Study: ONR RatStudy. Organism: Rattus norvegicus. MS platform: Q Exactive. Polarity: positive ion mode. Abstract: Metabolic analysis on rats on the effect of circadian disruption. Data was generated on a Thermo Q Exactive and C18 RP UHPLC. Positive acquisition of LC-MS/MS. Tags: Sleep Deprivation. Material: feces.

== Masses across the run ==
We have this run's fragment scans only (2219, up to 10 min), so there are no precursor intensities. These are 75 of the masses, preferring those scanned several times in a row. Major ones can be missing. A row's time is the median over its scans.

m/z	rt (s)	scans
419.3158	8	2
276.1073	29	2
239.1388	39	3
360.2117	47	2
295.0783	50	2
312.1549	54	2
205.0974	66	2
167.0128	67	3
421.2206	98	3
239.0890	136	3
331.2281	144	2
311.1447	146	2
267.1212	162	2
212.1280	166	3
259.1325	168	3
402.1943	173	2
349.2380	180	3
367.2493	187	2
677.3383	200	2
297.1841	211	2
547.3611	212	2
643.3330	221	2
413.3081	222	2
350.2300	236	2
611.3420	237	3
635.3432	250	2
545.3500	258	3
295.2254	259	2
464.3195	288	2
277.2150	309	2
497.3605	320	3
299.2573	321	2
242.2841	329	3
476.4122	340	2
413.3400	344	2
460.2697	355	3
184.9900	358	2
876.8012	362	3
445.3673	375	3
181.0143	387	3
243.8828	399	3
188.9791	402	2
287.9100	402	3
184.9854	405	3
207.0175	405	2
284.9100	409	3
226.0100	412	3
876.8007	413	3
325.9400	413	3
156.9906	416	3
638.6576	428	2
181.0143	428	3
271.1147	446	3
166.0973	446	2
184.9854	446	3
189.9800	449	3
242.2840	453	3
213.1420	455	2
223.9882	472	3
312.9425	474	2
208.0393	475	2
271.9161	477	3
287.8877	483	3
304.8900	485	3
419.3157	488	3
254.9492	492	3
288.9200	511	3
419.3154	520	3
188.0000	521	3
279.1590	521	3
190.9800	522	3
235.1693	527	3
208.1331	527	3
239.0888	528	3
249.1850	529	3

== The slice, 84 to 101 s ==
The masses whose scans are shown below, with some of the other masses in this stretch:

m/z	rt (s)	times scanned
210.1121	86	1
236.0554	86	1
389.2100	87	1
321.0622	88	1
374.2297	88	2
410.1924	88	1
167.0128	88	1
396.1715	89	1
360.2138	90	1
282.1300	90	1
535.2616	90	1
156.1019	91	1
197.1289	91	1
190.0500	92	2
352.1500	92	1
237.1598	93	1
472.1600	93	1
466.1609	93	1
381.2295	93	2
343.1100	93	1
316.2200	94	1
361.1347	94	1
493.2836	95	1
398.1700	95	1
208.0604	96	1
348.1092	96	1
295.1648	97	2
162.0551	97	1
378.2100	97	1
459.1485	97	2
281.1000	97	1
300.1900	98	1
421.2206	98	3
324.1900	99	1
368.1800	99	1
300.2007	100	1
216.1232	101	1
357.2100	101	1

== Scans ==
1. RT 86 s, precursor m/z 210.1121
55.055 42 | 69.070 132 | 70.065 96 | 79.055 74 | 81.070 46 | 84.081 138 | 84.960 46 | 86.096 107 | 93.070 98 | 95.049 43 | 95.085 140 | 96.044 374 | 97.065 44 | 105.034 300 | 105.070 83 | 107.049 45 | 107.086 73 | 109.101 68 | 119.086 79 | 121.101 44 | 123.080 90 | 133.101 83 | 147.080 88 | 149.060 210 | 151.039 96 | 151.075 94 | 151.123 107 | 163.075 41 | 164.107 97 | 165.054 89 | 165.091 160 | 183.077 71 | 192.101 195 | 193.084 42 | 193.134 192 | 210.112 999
The ion is C11H16NO3+. (p = 1.00)

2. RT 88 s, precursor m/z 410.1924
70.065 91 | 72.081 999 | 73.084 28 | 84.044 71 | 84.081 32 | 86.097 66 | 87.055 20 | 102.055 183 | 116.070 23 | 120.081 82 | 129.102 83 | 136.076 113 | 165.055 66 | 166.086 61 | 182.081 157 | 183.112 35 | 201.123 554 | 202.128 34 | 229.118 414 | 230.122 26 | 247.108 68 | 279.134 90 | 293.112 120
Likely formula C19H27N3O7 ([M+H]+, ion C19H28N3O7+). (p = 0.99). Class: Polypeptides.
Candidates for C19H27N3O7 [M+H]+, with the chance of each:
  Val-Glu-Tyr, CC(C)C(N)C(=O)NC(CCC(=O)O)C(=O)NC(Cc1ccc(O)cc1)C(=O)O 0.44
  Glu-Val-Tyr, CC(C)C(NC(=O)C(N)CCC(=O)O)C(=O)NC(Cc1ccc(O)cc1)C(=O)O 0.05
  not listed 0.51

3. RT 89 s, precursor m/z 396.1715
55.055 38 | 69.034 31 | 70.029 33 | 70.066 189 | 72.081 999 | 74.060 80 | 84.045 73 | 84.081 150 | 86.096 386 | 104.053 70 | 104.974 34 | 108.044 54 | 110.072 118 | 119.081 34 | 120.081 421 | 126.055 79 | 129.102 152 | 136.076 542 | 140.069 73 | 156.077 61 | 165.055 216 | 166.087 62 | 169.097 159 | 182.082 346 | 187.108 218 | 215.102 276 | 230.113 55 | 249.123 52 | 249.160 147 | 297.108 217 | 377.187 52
Low-mass fragments fit 120.081 C8H10N+, 86.096 C5H12N+, 84.081 C5H10N+, 72.081 C4H10N+, 70.066 C4H8N+. Often a marker: 120.081 (phenylalanine immonium), 86.096 (leucine or isoleucine immonium), 70.066 (proline immonium); isomers are possible. No formula scored well. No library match.

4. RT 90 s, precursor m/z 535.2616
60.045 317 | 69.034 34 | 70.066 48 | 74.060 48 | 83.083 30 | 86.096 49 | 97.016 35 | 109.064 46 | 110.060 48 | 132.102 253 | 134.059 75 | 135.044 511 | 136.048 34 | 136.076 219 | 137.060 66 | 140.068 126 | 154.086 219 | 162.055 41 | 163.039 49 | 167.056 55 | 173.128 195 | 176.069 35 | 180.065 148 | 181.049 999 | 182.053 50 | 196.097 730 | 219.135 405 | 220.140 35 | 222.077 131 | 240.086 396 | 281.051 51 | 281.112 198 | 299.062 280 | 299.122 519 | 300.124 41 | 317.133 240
Low-mass fragments fit 132.102 C6H14NO2+, 60.045 C2H6NO+. No formula scored well. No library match.

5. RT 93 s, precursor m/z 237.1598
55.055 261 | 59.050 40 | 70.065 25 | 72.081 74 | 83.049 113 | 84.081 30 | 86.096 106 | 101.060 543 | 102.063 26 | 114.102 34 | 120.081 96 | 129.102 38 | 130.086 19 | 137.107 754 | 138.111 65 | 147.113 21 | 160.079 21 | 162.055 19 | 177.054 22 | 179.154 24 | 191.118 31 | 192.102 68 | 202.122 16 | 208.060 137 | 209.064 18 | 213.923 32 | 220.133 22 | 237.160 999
The ion is C13H21N2O2+. This scan alone may not settle the call. (p = 0.96)

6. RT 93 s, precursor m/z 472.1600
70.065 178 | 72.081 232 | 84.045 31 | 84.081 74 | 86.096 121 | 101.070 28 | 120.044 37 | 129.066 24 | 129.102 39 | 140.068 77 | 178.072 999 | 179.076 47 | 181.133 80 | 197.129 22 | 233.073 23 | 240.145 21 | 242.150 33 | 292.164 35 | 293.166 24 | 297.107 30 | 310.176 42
[M+H]+ of C20H21N7O7; best candidate, uncertain: 10-Formyldihydrofolate, Nc1nc2c(c(=O)[nH]1)N=C(CN(C=O)c1ccc(C(=O)NC(CCC(=O)O)C(=O)O)cc1)CN2. (p = 0.66). Class: Carboxylic acids and derivatives.
Candidates for C20H21N7O7 [M+H]+, with the chance of each:
  10-Formyldihydrofolate, Nc1nc2c(c(=O)[nH]1)N=C(CN(C=O)c1ccc(C(=O)NC(CCC(=O)O)C(=O)O)cc1)CN2 0.66
  Nc1nc2c(c(=O)[nH]1)N=C(CNc1ccc(C(=O)NC(CCC(=O)OC=O)C(=O)O)cc1)CN2 0.07
  Nc1nc2c(c(=O)[nH]1)N(C=O)C(CNc1ccc(C(=O)NC(CCC(=O)O)C(=O)O)cc1)C=N2 0.05
  Nc1nc2c(c(=O)[nH]1)N=C(CNc1ccc(C(=O)N(C=O)C(CCC(=O)O)C(=O)O)cc1)CN2 0.04
  not listed 0.18

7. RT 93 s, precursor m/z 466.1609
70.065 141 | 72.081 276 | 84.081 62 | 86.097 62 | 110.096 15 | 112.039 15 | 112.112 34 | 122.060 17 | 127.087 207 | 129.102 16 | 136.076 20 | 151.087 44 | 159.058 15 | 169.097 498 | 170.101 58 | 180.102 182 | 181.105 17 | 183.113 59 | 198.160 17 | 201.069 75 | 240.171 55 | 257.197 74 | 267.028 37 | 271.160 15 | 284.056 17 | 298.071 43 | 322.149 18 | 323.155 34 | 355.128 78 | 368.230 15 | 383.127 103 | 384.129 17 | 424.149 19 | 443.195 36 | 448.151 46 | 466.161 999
Low-mass fragments fit 112.112 C7H14N+, 86.097 C5H12N+, 84.081 C5H10N+, 72.081 C4H10N+, 70.065 C4H8N+. Often a marker: 70.065 (proline immonium); isomers are possible. Candidate ion formulas, none certain: C24H24N3O7+ 0.57. Top candidate: [M+H]+ of C24H23N3O7. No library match.

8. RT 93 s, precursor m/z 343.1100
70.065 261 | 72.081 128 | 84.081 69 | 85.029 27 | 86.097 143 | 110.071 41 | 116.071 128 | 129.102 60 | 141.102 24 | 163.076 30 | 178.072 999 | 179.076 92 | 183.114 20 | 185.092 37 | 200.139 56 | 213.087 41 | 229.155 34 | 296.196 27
Low-mass fragments fit 116.071 C5H10NO2+, 86.097 C5H12N+, 84.081 C5H10N+, 72.081 C4H10N+, 70.065 C4H8N+. Often a marker: 70.065 (proline immonium); isomers are possible. Candidate ion formulas, none certain: C12H20N2NaO8+ 0.10. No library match.

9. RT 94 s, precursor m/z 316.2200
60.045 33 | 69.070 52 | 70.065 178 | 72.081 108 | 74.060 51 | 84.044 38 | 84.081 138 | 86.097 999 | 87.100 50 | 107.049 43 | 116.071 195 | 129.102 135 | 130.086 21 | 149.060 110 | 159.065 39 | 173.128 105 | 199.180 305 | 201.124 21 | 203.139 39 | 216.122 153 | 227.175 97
Low-mass fragments fit 116.071 C5H10NO2+, 86.097 C5H12N+, 84.081 C5H10N+, 72.081 C4H10N+, 70.065 C4H8N+. Often a marker: 86.097 (leucine or isoleucine immonium), 70.065 (proline immonium); isomers are possible. No formula scored well. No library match.

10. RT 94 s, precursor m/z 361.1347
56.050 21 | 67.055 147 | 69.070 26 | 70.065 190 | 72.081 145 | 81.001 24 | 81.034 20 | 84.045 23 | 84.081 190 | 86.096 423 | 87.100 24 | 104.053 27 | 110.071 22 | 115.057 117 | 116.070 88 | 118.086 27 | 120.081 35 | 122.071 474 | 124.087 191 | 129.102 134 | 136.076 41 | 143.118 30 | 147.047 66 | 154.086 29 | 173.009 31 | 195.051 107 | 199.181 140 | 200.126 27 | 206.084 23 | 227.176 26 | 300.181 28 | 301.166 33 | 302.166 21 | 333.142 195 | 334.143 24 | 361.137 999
Low-mass fragments fit 86.096 C5H12N+, 84.081 C5H10N+, 72.081 C4H10N+, 70.065 C4H8N+, 67.055 C5H7+. Often a marker: 86.096 (leucine or isoleucine immonium), 84.081 (lysine or pipecolate immonium), 70.065 (proline immonium); isomers are possible. Candidate ion formulas, none certain: C13H21N4O8+ 0.18. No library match.

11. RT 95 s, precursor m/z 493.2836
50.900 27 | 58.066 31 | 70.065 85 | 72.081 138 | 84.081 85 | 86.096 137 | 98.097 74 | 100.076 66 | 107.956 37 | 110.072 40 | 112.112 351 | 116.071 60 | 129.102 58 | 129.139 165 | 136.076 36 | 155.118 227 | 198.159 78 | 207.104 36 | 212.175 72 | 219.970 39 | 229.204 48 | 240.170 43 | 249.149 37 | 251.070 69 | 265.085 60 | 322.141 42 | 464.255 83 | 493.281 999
Ion formula probably C28H37N4O4+. This scan alone may not settle the call. (p = 0.66).
Candidates for C28H36N4O4 [M+H]+, with the chance of each:
  O=C1C2c3cc(ccc3OC2c2ccc(O)cc2)C2CC(O)=NCCCN1CCCCNCCCN2 0.26
  O=C1CC2NCCCNCCCCN(CCCN1)C(=O)C=Cc1ccc(O)c(c1)Oc1ccc2cc1 0.06
  O=C1CC2NCCCNCCCCN(CCCN1)C(=O)C1c3c(cccc32)OC1c1ccc(O)cc1 0.04
  not listed 0.64

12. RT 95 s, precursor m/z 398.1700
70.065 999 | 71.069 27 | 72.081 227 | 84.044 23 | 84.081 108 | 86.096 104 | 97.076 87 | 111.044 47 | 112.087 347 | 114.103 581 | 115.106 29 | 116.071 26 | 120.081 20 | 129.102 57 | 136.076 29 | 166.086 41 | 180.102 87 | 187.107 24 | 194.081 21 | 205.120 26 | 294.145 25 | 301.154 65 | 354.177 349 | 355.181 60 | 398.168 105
Low-mass fragments fit 97.076 C5H9N2+, 86.096 C5H12N+, 84.081 C5H10N+, 72.081 C4H10N+, 70.065 C4H8N+. Often a marker: 70.065 (proline immonium); isomers are possible. No formula scored well. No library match.

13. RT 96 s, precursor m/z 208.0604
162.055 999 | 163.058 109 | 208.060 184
The ion is C10H10NO4+. (p = 0.99)

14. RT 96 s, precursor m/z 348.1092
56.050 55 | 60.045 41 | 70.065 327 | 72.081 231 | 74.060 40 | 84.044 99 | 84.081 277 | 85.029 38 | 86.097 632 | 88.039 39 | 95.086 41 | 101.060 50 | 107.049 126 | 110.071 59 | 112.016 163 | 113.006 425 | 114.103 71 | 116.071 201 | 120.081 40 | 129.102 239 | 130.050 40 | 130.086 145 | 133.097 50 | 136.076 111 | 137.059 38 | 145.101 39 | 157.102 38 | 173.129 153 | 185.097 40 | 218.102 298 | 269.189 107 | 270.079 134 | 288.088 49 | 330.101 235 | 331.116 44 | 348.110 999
Ion formula probably C12H23NNaO7S+. Another ion of the same compound would help confirm this. (p = 0.61)

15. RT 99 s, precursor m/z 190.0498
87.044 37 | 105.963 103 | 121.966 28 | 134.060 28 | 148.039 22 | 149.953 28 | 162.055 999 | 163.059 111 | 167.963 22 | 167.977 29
Mass differences fit CO to 162.055. Tentatively Kynurenic acid, O=C(O)c1cc(=O)c2ccccc2[nH]1 or a related isomer (C10H7NO3, [M+H]+). (p = 0.54).
Candidates for C10H7NO3 [M+H]+, with the chance of each:
  Kynurenic acid, O=C(O)c1cc(=O)c2ccccc2[nH]1 0.27
  8-hydroxy-2-quinolinecarboxylic acid, O=C(O)c1ccc2cccc(O)c2n1 0.05
  not listed 0.68

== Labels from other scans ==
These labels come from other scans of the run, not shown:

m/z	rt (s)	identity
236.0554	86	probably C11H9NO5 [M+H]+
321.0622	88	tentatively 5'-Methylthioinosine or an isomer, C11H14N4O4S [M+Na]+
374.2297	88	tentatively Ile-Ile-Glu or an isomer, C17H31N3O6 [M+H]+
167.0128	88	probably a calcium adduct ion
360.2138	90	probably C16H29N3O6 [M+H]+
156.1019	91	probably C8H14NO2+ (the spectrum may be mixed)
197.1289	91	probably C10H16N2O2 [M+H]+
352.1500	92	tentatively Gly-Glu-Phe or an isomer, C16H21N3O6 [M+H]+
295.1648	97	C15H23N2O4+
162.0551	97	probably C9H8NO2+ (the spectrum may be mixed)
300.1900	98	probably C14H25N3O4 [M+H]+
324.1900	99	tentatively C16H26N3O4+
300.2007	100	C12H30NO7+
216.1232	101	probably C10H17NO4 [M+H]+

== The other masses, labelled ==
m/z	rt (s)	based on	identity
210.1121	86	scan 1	C11H16NO3+
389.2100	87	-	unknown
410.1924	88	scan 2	probably C19H27N3O7 [M+H]+
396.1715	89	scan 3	unknown
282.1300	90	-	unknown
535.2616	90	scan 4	unknown
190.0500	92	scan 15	tentatively Kynurenic acid or an isomer, C10H7NO3 [M+H]+
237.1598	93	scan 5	probably C13H21N2O2+
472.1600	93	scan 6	tentatively 10-Formyldihydrofolate, C20H21N7O7 [M+H]+
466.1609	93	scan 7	unknown
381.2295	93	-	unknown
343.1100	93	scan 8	unknown
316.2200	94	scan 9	unknown
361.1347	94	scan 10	unknown
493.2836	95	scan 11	tentatively C28H37N4O4+
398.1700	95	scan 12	unknown
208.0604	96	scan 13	C10H10NO4+
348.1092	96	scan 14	tentatively C12H23NNaO7S+
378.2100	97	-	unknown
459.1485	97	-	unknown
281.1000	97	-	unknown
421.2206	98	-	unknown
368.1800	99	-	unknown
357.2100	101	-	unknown